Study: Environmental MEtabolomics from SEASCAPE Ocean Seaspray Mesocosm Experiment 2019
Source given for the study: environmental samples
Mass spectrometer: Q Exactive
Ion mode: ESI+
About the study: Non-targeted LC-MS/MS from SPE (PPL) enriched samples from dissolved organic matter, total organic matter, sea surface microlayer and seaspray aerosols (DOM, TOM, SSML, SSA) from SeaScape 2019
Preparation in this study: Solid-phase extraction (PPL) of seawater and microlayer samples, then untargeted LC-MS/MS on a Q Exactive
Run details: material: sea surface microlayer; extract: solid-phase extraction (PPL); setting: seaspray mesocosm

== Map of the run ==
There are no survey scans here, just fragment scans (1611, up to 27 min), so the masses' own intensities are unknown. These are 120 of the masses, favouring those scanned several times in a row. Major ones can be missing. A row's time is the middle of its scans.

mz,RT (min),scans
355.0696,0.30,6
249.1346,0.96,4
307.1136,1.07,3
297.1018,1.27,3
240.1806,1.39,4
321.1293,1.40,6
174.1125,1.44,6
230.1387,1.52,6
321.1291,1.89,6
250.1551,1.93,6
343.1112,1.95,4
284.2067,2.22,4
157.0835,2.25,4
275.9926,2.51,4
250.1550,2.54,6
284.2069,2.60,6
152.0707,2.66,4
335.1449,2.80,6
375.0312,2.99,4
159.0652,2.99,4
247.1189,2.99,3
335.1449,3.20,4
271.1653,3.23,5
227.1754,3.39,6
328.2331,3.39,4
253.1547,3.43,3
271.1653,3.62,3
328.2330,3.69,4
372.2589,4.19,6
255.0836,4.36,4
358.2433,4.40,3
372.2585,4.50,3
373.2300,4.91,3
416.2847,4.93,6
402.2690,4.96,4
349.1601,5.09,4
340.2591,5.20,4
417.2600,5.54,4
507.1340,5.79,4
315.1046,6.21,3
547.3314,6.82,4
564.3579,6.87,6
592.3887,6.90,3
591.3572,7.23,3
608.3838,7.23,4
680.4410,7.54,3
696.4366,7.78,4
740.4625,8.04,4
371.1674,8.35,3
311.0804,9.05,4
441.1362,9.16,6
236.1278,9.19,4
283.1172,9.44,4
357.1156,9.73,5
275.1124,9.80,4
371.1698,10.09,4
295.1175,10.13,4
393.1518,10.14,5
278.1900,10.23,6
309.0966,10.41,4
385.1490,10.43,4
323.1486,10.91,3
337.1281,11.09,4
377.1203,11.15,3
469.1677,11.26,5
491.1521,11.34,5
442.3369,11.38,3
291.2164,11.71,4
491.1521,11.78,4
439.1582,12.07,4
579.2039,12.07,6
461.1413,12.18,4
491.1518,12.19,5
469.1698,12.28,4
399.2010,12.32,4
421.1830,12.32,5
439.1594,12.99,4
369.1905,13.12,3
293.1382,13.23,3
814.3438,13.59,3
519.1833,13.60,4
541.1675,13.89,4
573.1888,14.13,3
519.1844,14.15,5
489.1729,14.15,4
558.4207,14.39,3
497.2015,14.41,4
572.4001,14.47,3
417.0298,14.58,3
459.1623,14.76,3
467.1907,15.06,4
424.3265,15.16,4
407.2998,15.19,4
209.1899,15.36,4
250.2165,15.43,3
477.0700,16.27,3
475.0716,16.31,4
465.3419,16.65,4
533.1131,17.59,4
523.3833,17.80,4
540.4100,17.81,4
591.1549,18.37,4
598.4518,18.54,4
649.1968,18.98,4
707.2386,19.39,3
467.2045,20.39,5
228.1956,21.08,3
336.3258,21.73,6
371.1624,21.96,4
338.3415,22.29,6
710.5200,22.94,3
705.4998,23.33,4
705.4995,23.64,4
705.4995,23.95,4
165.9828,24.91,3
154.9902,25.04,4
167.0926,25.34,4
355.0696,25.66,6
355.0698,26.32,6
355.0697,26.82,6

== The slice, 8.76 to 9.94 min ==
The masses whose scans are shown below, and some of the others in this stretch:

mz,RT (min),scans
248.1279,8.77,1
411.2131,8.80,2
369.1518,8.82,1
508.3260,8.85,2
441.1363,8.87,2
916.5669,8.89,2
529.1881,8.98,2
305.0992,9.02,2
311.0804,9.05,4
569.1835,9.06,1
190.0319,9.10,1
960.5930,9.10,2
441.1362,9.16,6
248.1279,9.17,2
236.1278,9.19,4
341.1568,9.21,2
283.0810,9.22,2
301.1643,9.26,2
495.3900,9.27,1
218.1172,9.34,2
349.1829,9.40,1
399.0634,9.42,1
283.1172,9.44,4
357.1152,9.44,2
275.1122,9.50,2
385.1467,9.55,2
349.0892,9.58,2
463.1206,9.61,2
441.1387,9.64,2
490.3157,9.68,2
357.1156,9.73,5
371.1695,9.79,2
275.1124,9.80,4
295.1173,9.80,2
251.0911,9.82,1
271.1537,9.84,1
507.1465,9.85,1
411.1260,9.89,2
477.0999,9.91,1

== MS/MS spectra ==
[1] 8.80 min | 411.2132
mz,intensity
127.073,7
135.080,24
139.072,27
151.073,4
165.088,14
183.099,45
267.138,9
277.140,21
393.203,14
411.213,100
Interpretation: Likely formula C21H26N6O3 ([M+H]+, ion C21H27N6O3+). Class: Benzene and substituted derivatives.
Fragment ions: m/z 135.080 C9H11O+; m/z 165.088 C6H9N6+; m/z 183.099 C6H11N6O+; m/z 277.140 C12H17N6O2+; m/z 393.203 C21H25N6O2+; m/z 411.213 precursor
Candidates for C21H26N6O3 [M+H]+, with the chance of each: 21% CC(C)(c1ccc(O)cc1)c1ccc(OCC(O)CNc2nc(N)nc(N)n2)cc1 (in silico); 79% something else

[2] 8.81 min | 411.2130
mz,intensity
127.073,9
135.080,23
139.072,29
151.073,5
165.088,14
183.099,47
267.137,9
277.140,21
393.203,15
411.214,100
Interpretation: Likely formula C21H26N6O3 ([M+H]+, ion C21H27N6O3+). Class: Benzene and substituted derivatives.
Fragment ions: m/z 135.080 C9H11O+; m/z 165.088 C6H9N6+; m/z 183.099 C6H11N6O+; m/z 277.140 C12H17N6O2+; m/z 393.203 C21H25N6O2+; m/z 411.214 precursor
Candidates for C21H26N6O3 [M+H]+, with the chance of each: 21% CC(C)(c1ccc(O)cc1)c1ccc(OCC(O)CNc2nc(N)nc(N)n2)cc1 (in silico); 79% something else

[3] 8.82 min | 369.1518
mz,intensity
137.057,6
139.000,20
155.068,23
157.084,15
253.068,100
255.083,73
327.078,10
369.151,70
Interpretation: Likely formula C16H26O8 ([M+Na]+, ion C16H26NaO8+).
Fragment ions: m/z 137.057 C6H10NaO2+; m/z 139.000 C4H4NaO4+; m/z 155.068 C6H12NaO3+; m/z 157.084 C6H14NaO3+; m/z 253.068 C10H14NaO6+; m/z 255.083 C10H16NaO6+; m/z 369.151 precursor

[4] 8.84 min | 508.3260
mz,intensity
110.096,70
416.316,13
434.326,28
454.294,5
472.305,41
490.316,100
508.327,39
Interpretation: Ion formula C28H46NO7+; adduct and structure open.
Fragment ions: m/z 110.096 C7H12N+; m/z 416.316 C26H42NO3+; m/z 434.326 C26H44NO4+; m/z 454.294 C28H40NO4+; m/z 472.305 C28H42NO5+; m/z 490.316 C28H44NO6+; m/z 508.327 precursor

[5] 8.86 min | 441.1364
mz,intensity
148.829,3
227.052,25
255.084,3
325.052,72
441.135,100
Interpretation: Likely formula C18H26O11 ([M+Na]+, ion C18H26NaO11+). Class: Carboxylic acids and derivatives.
Fragment ions: m/z 227.052 C8H12NaO6+; m/z 255.084 C10H16NaO6+; m/z 325.052 C12H14NaO9+; m/z 441.135 precursor

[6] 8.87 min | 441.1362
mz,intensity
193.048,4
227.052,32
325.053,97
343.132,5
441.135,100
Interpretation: Likely formula C18H26O11 ([M+Na]+, ion C18H26NaO11+). Class: Carboxylic acids and derivatives.
Fragment ions: m/z 193.048 C10H9O4+; m/z 227.052 C8H12NaO6+; m/z 325.053 C12H14NaO9+; m/z 441.135 precursor

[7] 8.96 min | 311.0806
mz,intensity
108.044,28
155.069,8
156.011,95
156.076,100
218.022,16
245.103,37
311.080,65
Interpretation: [M+H]+, C12H14N4O4S, COc1cc(NS(=O)(=O)c2ccc(N)cc2)nc(OC)n1, Sulfadimethoxine [level 2]. Compound class: Benzene and substituted derivatives.
Fragment ions: m/z 108.044 C6H6NO+; m/z 156.011 C6H6NO2S+ from *S(=O)(=O)c1ccc(N)cc1; m/z 156.076 C6H10N3O2+ from *Nc1cc(OC)nc(OC)n1; m/z 218.022 C6H8N3O4S+ from *S(=O)(=O)Nc1cc(OC)nc(OC)n1; m/z 245.103 C12H13N4O2+; m/z 311.080 precursor

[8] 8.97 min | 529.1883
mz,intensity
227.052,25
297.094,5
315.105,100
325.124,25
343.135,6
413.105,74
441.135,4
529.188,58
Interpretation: Likely formula C22H34O13 ([M+Na]+, ion C22H34NaO13+). Class: Carboxylic acids and derivatives.
Fragment ions: m/z 227.052 C8H12NaO6+; m/z 297.094 C12H18NaO7+; m/z 315.105 C12H20NaO8+; m/z 325.124 C14H22NaO7+; m/z 343.135 C14H24NaO8+; m/z 413.105 C16H22NaO11+; m/z 441.135 C18H26NaO11+; m/z 529.188 precursor

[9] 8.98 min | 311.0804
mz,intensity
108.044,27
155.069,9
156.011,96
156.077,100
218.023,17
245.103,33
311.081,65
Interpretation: Neutral formula C12H14N4O4S ([M+H]+); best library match Sulfadimethoxine, SMILES COc1cc(NS(=O)(=O)c2ccc(N)cc2)nc(OC)n1. Belongs to Benzenoids > Benzene and substituted derivatives.
Fragment ions: m/z 108.044 C6H6NO+; m/z 156.011 C6H6NO2S+ from *S(=O)(=O)c1ccc(N)cc1; m/z 156.077 C6H10N3O2+ from *Nc1cc(OC)nc(OC)n1; m/z 218.023 C6H8N3O4S+ from *S(=O)(=O)Nc1cc(OC)nc(OC)n1; m/z 245.103 C12H13N4O2+; m/z 311.081 precursor

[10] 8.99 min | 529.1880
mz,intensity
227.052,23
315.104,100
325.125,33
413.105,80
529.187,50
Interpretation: Likely formula C22H34O13 ([M+Na]+, ion C22H34NaO13+). Class: Carboxylic acids and derivatives.
Fragment ions: m/z 227.052 C8H12NaO6+; m/z 315.104 C12H20NaO8+; m/z 325.125 C14H22NaO7+; m/z 413.105 C16H22NaO11+; m/z 529.187 precursor

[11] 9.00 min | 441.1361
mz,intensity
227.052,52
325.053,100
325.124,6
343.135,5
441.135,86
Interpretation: Likely formula C18H26O11 ([M+Na]+, ion C18H26NaO11+). Class: Carboxylic acids and derivatives.
Fragment ions: m/z 227.052 C8H12NaO6+; m/z 325.053 C12H14NaO9+; m/z 325.124 C14H22NaO7+; m/z 343.135 C14H24NaO8+; m/z 441.135 precursor

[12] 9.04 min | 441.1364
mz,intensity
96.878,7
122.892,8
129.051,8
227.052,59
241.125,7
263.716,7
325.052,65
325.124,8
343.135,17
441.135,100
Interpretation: Likely formula C18H26O11 ([M+Na]+, ion C18H26NaO11+). Class: Carboxylic acids and derivatives.
Fragment ions: m/z 129.051 C4H10NaO3+; m/z 227.052 C8H12NaO6+; m/z 325.052 C12H14NaO9+; m/z 325.124 C14H22NaO7+; m/z 343.135 C14H24NaO8+; m/z 441.135 precursor

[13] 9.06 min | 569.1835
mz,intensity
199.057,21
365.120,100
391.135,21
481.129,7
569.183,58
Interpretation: Ranked ion formulas (unconfirmed): C24H34NaO14+ 0.76; C30H33O9S+ 0.11. The first would be C24H34O14 as [M+Na]+. If C24H34NaO14+: peaks explained: 481.129 C20H26NaO12+, 391.135 C18H24NaO8+, 365.120 C16H22NaO8+, 199.057 C7H12NaO5+.

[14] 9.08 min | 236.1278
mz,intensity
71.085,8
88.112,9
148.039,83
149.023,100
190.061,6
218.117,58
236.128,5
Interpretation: Likely formula C13H17NO3 ([M+H]+, ion C13H18NO3+). Class: Benzene and substituted derivatives.
Fragment ions: m/z 71.085 C5H11+; m/z 88.112 C5H14N+; m/z 148.039 C8H6NO2+; m/z 149.023 C8H5O3+; m/z 218.117 C13H16NO2+; m/z 236.128 precursor
Candidates for C13H17NO3 [M+H]+, with the chance of each: 20% 2-(2-methylbutylcarbamoyl)benzoic acid, CCC(C)CNC(=O)c1ccccc1C(=O)O; 5% 2-(3-methylbutylcarbamoyl)benzoic acid, CC(C)CCNC(=O)c1ccccc1C(=O)O; 75% something else

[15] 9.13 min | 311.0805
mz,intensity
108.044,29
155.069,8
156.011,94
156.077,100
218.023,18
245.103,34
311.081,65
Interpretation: Level 2: Sulfadimethoxine | C12H14N4O4S | [M+H]+ | COc1cc(NS(=O)(=O)c2ccc(N)cc2)nc(OC)n1. Class: Benzenoids / Benzene and substituted derivatives.
Fragment ions: m/z 108.044 C6H6NO+; m/z 156.011 C6H6NO2S+ from *S(=O)(=O)c1ccc(N)cc1; m/z 156.077 C6H10N3O2+ from *Nc1cc(OC)nc(OC)n1; m/z 218.023 C6H8N3O4S+ from *S(=O)(=O)Nc1cc(OC)nc(OC)n1; m/z 245.103 C12H13N4O2+; m/z 311.081 precursor

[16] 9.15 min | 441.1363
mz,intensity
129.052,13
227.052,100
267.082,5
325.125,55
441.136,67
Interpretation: Likely formula C18H26O11 ([M+Na]+, ion C18H26NaO11+). Class: Carboxylic acids and derivatives.
Fragment ions: m/z 129.052 C4H10NaO3+; m/z 227.052 C8H12NaO6+; m/z 267.082 C11H16NaO6+; m/z 325.125 C14H22NaO7+; m/z 441.136 precursor

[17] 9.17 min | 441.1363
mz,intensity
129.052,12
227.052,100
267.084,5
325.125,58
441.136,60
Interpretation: Likely formula C18H26O11 ([M+Na]+, ion C18H26NaO11+). Class: Carboxylic acids and derivatives.
Fragment ions: m/z 129.052 C4H10NaO3+; m/z 227.052 C8H12NaO6+; m/z 267.084 C11H16NaO6+; m/z 325.125 C14H22NaO7+; m/z 441.136 precursor

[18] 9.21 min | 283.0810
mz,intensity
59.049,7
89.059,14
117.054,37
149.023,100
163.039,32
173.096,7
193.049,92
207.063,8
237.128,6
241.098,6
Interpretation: Likely formula C13H14O7 ([M+H]+, ion C13H15O7+). Class: Benzene and substituted derivatives.
Fragment ions: m/z 59.049 C3H7O+; m/z 89.059 C4H9O2+; m/z 117.054 C5H9O3+; m/z 149.023 C8H5O3+; m/z 163.039 C9H7O3+; m/z 193.049 C10H9O4+

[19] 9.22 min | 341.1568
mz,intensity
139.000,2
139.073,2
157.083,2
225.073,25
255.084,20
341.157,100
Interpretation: Likely formula C15H26O7 ([M+Na]+, ion C15H26NaO7+). Class: Fatty Acyls.
Fragment ions: m/z 139.000 C4H4NaO4+; m/z 139.073 C6H12NaO2+; m/z 157.083 C6H14NaO3+; m/z 225.073 C9H14NaO5+; m/z 255.084 C10H16NaO6+; m/z 341.157 precursor
Candidates for C15H26O7 [M+Na]+, with the chance of each: 11% CCC(CO)(CO)COC(=O)C=CC(=O)OCC(C)(C)CO (in silico); 89% something else

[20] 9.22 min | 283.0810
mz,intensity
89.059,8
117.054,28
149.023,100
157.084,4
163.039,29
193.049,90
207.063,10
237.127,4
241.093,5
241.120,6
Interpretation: Likely formula C13H14O7 ([M+H]+, ion C13H15O7+). Class: Benzene and substituted derivatives.
Fragment ions: m/z 89.059 C4H9O2+; m/z 117.054 C5H9O3+; m/z 149.023 C8H5O3+; m/z 163.039 C9H7O3+; m/z 193.049 C10H9O4+

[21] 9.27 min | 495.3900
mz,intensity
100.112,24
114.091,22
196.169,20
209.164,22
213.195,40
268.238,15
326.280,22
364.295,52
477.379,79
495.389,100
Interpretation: Likely formula C27H50N4O4 ([M+H]+, ion C27H51N4O4+). Class: Lactams.
Fragment ions: m/z 100.112 C6H14N+; m/z 114.091 C6H12NO+; m/z 196.169 C12H22NO+; m/z 209.164 C12H21N2O+; m/z 213.195 C12H25N2O+; m/z 268.238 C15H30N3O+; m/z 326.280 C18H36N3O2+; m/z 364.295 C21H38N3O2+; m/z 477.379 C27H49N4O3+; m/z 495.389 precursor

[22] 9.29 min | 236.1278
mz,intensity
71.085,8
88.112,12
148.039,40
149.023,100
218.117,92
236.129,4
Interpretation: Likely formula C13H17NO3 ([M+H]+, ion C13H18NO3+). Class: Benzene and substituted derivatives.
Fragment ions: m/z 71.085 C5H11+; m/z 88.112 C5H14N+; m/z 148.039 C8H6NO2+; m/z 149.023 C8H5O3+; m/z 218.117 C13H16NO2+; m/z 236.129 precursor
Candidates for C13H17NO3 [M+H]+, with the chance of each: 20% 2-(2-methylbutylcarbamoyl)benzoic acid, CCC(C)CNC(=O)c1ccccc1C(=O)O; 5% 2-(3-methylbutylcarbamoyl)benzoic acid, CC(C)CCNC(=O)c1ccccc1C(=O)O; 75% something else

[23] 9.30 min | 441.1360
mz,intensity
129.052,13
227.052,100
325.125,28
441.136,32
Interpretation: Likely formula C18H26O11 ([M+Na]+, ion C18H26NaO11+). Class: Carboxylic acids and derivatives.
Fragment ions: m/z 129.052 C4H10NaO3+; m/z 227.052 C8H12NaO6+; m/z 325.125 C14H22NaO7+; m/z 441.136 precursor

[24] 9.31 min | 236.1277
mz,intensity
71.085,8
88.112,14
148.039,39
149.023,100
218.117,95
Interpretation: Likely formula C13H17NO3 ([M+H]+, ion C13H18NO3+). Class: Benzene and substituted derivatives.
Fragment ions: m/z 71.085 C5H11+; m/z 88.112 C5H14N+; m/z 148.039 C8H6NO2+; m/z 149.023 C8H5O3+; m/z 218.117 C13H16NO2+
Candidates for C13H17NO3 [M+H]+, with the chance of each: 20% 2-(2-methylbutylcarbamoyl)benzoic acid, CCC(C)CNC(=O)c1ccccc1C(=O)O; 5% 2-(3-methylbutylcarbamoyl)benzoic acid, CC(C)CCNC(=O)c1ccccc1C(=O)O; 75% something else

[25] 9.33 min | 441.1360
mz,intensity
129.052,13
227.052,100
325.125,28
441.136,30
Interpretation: Likely formula C18H26O11 ([M+Na]+, ion C18H26NaO11+). Class: Carboxylic acids and derivatives.
Fragment ions: m/z 129.052 C4H10NaO3+; m/z 227.052 C8H12NaO6+; m/z 325.125 C14H22NaO7+; m/z 441.136 precursor

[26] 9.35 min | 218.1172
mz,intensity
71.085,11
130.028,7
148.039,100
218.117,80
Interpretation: Ion formula C13H16NO2+; adduct and structure open.
Fragment ions: m/z 71.085 C5H11+; m/z 148.039 C8H6NO2+; m/z 218.117 precursor
Candidates, with the chance of each: 17% 2-pentylisoindole-1,3-dione, CCCCCN1C(=O)c2ccccc2C1=O as [M+H]+; 5% 2-(2,2-dimethylpropyl)isoindole-1,3-dione, CC(C)(C)CN1C(=O)c2ccccc2C1=O as [M+H]+; 5% 2-[(2S)-2-methylbutyl]isoindole-1,3-dione, CCC(C)CN1C(=O)c2ccccc2C1=O as [M+H]+; 5% 2-(3-methylbutyl)isoindole-1,3-dione, CC(C)CCN1C(=O)c2ccccc2C1=O as [M+H]+; 3% 2-(3-methylbutylcarbamoyl)benzoic acid, CC(C)CCNC(=O)c1ccccc1C(=O)O as [M+H-H2O]+; 65% something else

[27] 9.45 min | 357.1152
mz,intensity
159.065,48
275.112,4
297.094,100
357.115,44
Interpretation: Likely formula C14H22O9 ([M+Na]+, ion C14H22NaO9+).
Fragment ions: m/z 159.065 C7H11O4+; m/z 275.112 C12H19O7+; m/z 297.094 C12H18NaO7+; m/z 357.115 precursor
Candidates for C14H22O9 [M+Na]+, with the chance of each: 43% [2-acetyloxy-3-(2,3-diacetyloxypropoxy)propyl] acetate, CC(=O)OCC(COCC(COC(C)=O)OC(C)=O)OC(C)=O; 13% CC(=O)OCC(COC(C)=O)OCC(COC(C)=O)OC(C)=O; 9% CC(=O)OCC(COC(C)=O)OC(COC(C)=O)COC(C)=O; 35% something else

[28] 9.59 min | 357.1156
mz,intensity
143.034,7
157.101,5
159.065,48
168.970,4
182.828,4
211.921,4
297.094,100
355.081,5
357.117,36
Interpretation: Likely formula C14H22O9 ([M+Na]+, ion C14H22NaO9+).
Fragment ions: m/z 143.034 C6H7O4+; m/z 157.101 C12H13+; m/z 159.065 C7H11O4+; m/z 297.094 C12H18NaO7+; m/z 357.117 precursor
Candidates for C14H22O9 [M+Na]+, with the chance of each: 43% [2-acetyloxy-3-(2,3-diacetyloxypropoxy)propyl] acetate, CC(=O)OCC(COCC(COC(C)=O)OC(C)=O)OC(C)=O; 13% CC(=O)OCC(COC(C)=O)OCC(COC(C)=O)OC(C)=O; 9% CC(=O)OCC(COC(C)=O)OC(COC(C)=O)COC(C)=O; 35% something else

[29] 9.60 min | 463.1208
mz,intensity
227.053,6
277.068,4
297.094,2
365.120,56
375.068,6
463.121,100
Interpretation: Likely formula C20H24O11 ([M+Na]+, ion C20H24NaO11+). Class: Carboxylic acids and derivatives.
Fragment ions: m/z 227.053 C8H12NaO6+; m/z 277.068 C12H14NaO6+; m/z 297.094 C12H18NaO7+; m/z 365.120 C16H22NaO8+; m/z 375.068 C16H16NaO9+; m/z 463.121 precursor
Candidates for C20H24O11 [M+Na]+, with the chance of each: 13% O=C(O)C=CC(=O)OCCOCCOC(=O)c1ccccc1C(=O)OCCOCCO (in silico); 87% something else

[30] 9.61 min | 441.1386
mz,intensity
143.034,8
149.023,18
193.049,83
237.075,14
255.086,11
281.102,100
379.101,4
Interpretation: Comes out with scan 29, and together they fit one molecule, C20H24O11, as [M+Na]+ there and [M+H]+ here. That would make the ion C20H25O11+.
Fragment ions: m/z 143.034 C6H7O4+; m/z 149.023 C8H5O3+; m/z 193.049 C10H9O4+; m/z 237.075 C12H13O5+; m/z 255.086 C12H15O6+; m/z 281.102 C14H17O6+; m/z 379.101 C18H19O9+

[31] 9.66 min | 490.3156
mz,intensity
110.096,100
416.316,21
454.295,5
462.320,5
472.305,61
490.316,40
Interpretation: Ion formula C28H44NO6+; adduct and structure open.
Fragment ions: m/z 110.096 C7H12N+; m/z 416.316 C26H42NO3+; m/z 454.295 C28H40NO4+; m/z 462.320 C27H44NO5+; m/z 472.305 C28H42NO5+; m/z 490.316 precursor
Candidates for C28H43NO6 [M+H]+, with the chance of each: 14% Borrelidin, CC1CC(C)CC(C)C(O)C(C#N)=CC=CCC(C2CCCC2C(=O)O)OC(=O)CC(O)C(C)C1; 86% something else

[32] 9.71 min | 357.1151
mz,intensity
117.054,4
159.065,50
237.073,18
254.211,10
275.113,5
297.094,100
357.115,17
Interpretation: Likely formula C14H22O9 ([M+Na]+, ion C14H22NaO9+).
Fragment ions: m/z 117.054 C5H9O3+; m/z 159.065 C7H11O4+; m/z 237.073 C10H14NaO5+; m/z 275.113 C12H19O7+; m/z 297.094 C12H18NaO7+; m/z 357.115 precursor
Candidates for C14H22O9 [M+Na]+, with the chance of each: 43% [2-acetyloxy-3-(2,3-diacetyloxypropoxy)propyl] acetate, CC(=O)OCC(COCC(COC(C)=O)OC(C)=O)OC(C)=O; 13% CC(=O)OCC(COC(C)=O)OCC(COC(C)=O)OC(C)=O; 9% CC(=O)OCC(COC(C)=O)OC(COC(C)=O)COC(C)=O; 35% something else

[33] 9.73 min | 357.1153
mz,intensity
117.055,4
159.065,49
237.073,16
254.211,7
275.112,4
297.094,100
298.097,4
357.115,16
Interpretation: Likely formula C14H22O9 ([M+Na]+, ion C14H22NaO9+).
Fragment ions: m/z 117.055 C5H9O3+; m/z 159.065 C7H11O4+; m/z 237.073 C10H14NaO5+; m/z 275.112 C12H19O7+; m/z 297.094 C12H18NaO7+; m/z 357.115 precursor
Candidates for C14H22O9 [M+Na]+, with the chance of each: 43% [2-acetyloxy-3-(2,3-diacetyloxypropoxy)propyl] acetate, CC(=O)OCC(COCC(COC(C)=O)OC(C)=O)OC(C)=O; 13% CC(=O)OCC(COC(C)=O)OCC(COC(C)=O)OC(C)=O; 9% CC(=O)OCC(COC(C)=O)OC(COC(C)=O)COC(C)=O; 35% something else

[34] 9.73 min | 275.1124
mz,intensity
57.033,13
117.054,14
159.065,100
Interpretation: Tentative composition C12H19O7+. Possibly formed in the source.
Fragment ions: m/z 57.033 C3H5O+; m/z 117.054 C5H9O3+; m/z 159.065 C7H11O4+

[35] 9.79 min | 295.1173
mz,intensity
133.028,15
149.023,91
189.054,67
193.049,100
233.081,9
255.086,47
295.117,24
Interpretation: Ion formula C15H19O6+; adduct and structure open. Class: Benzene and substituted derivatives.
Fragment ions: m/z 133.028 C8H5O2+; m/z 149.023 C8H5O3+; m/z 189.054 C11H9O3+; m/z 193.049 C10H9O4+; m/z 233.081 C13H13O4+; m/z 255.086 C12H15O6+; m/z 295.117 precursor

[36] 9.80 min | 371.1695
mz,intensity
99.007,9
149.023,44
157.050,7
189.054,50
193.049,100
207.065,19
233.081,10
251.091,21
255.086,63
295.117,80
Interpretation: Likely formula C18H26O8 ([M+H]+, ion C18H27O8+). Class: Benzene and substituted derivatives.
Fragment ions: m/z 99.007 C4H3O3+; m/z 149.023 C8H5O3+; m/z 157.050 C7H9O4+; m/z 189.054 C11H9O3+; m/z 193.049 C10H9O4+; m/z 207.065 C11H11O4+; m/z 251.091 C13H15O5+; m/z 255.086 C12H15O6+; m/z 295.117 C15H19O6+

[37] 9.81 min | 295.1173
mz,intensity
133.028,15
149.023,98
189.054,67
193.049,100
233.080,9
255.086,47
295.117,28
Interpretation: Ion formula C15H19O6+; adduct and structure open. Class: Benzene and substituted derivatives.
Fragment ions: m/z 133.028 C8H5O2+; m/z 149.023 C8H5O3+; m/z 189.054 C11H9O3+; m/z 193.049 C10H9O4+; m/z 233.080 C13H13O4+; m/z 255.086 C12H15O6+; m/z 295.117 precursor

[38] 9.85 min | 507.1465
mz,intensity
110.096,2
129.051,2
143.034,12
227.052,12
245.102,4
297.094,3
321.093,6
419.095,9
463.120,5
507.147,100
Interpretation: Tentative composition C22H28NaO12+.
Fragment ions: m/z 129.051 C4H10NaO3+; m/z 143.034 C6H7O4+; m/z 227.052 C8H12NaO6+; m/z 245.102 C11H17O6+; m/z 297.094 C12H18NaO7+; m/z 321.093 C14H18NaO7+; m/z 463.120 C20H24NaO11+; m/z 507.147 precursor

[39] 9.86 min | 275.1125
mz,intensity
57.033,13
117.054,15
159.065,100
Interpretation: Tentative composition C12H19O7+. Possibly formed in the source.
Fragment ions: m/z 57.033 C3H5O+; m/z 117.054 C5H9O3+; m/z 159.065 C7H11O4+

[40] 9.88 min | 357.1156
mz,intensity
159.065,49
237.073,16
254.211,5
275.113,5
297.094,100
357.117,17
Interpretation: Likely formula C14H22O9 ([M+Na]+, ion C14H22NaO9+).
Fragment ions: m/z 159.065 C7H11O4+; m/z 237.073 C10H14NaO5+; m/z 297.094 C12H18NaO7+; m/z 357.117 precursor
Candidates for C14H22O9 [M+Na]+, with the chance of each: 43% [2-acetyloxy-3-(2,3-diacetyloxypropoxy)propyl] acetate, CC(=O)OCC(COCC(COC(C)=O)OC(C)=O)OC(C)=O; 13% CC(=O)OCC(COC(C)=O)OCC(COC(C)=O)OC(C)=O; 9% CC(=O)OCC(COC(C)=O)OC(COC(C)=O)COC(C)=O; 35% something else

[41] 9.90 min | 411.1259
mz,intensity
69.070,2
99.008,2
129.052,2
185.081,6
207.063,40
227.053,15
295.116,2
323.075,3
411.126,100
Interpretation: Likely formula C17H24O10 ([M+Na]+, ion C17H24NaO10+).
Fragment ions: m/z 69.070 C5H9+; m/z 99.008 C4H3O3+; m/z 129.052 C4H10NaO3+; m/z 185.081 C9H13O4+; m/z 207.063 C9H12NaO4+; m/z 227.053 C8H12NaO6+; m/z 295.116 C15H19O6+; m/z 323.075 C15H15O8+; m/z 411.126 precursor

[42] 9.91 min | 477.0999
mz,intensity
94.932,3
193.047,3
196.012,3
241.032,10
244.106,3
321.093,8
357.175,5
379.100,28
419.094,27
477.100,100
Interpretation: Tentative composition C20H22NaO12+. This ion alone may not settle the call.
Fragment ions: m/z 193.047 C8H10NaO4+; m/z 241.032 C8H10NaO7+; m/z 244.106 C13H17NaO3+•; m/z 321.093 C14H18NaO7+; m/z 419.094 C18H20NaO10+; m/z 477.100 precursor

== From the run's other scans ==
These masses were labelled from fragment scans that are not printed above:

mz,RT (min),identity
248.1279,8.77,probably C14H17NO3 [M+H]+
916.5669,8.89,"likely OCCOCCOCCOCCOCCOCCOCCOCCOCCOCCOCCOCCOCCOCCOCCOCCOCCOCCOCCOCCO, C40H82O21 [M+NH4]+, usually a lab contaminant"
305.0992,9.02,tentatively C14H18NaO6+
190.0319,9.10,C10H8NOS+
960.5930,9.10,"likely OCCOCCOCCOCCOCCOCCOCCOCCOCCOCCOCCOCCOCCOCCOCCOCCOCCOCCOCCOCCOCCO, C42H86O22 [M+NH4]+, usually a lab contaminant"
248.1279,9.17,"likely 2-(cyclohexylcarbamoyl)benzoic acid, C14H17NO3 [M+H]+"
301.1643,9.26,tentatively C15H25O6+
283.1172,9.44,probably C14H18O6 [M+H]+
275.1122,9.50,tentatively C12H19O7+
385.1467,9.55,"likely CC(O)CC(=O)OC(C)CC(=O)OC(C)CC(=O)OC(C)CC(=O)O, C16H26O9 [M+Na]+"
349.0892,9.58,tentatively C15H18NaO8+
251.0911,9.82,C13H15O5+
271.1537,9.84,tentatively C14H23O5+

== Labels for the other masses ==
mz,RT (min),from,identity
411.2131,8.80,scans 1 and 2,probably C21H26N6O3 [M+H]+
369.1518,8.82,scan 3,probably C16H26O8 [M+Na]+
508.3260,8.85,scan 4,C28H46NO7+
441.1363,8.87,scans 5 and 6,probably C18H26O11 [M+Na]+
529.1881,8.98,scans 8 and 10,probably C22H34O13 [M+Na]+
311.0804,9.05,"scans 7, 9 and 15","putatively Sulfadimethoxine, C12H14N4O4S [M+H]+, often an added standard"
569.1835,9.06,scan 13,unknown
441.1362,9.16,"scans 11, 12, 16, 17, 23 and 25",probably C18H26O11 [M+Na]+
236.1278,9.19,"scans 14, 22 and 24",probably C13H17NO3 [M+H]+
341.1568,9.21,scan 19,probably C15H26O7 [M+Na]+
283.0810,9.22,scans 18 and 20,probably C13H14O7 [M+H]+
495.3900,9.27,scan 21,probably C27H50N4O4 [M+H]+
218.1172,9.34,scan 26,C13H16NO2+
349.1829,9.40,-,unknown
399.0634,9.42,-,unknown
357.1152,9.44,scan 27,probably C14H22O9 [M+Na]+
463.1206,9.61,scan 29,probably C20H24O11 [M+Na]+
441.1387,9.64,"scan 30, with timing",probably [M+H]+ of the molecule that gives 463.1206 (C20H24O11)
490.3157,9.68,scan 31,C28H44NO6+
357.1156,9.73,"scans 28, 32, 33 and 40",probably C14H22O9 [M+Na]+
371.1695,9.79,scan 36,probably C18H26O8 [M+H]+
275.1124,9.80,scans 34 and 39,tentatively C12H19O7+
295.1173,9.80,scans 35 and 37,C15H19O6+
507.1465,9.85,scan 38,tentatively C22H28NaO12+
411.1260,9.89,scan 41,probably C17H24O10 [M+Na]+
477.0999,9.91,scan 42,tentatively C20H22NaO12+

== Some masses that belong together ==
- At 9.61 min, 2 masses probably come from one molecule, C20H24O11: 463.1206 [M+Na]+ and 441.1387 [M+H]+.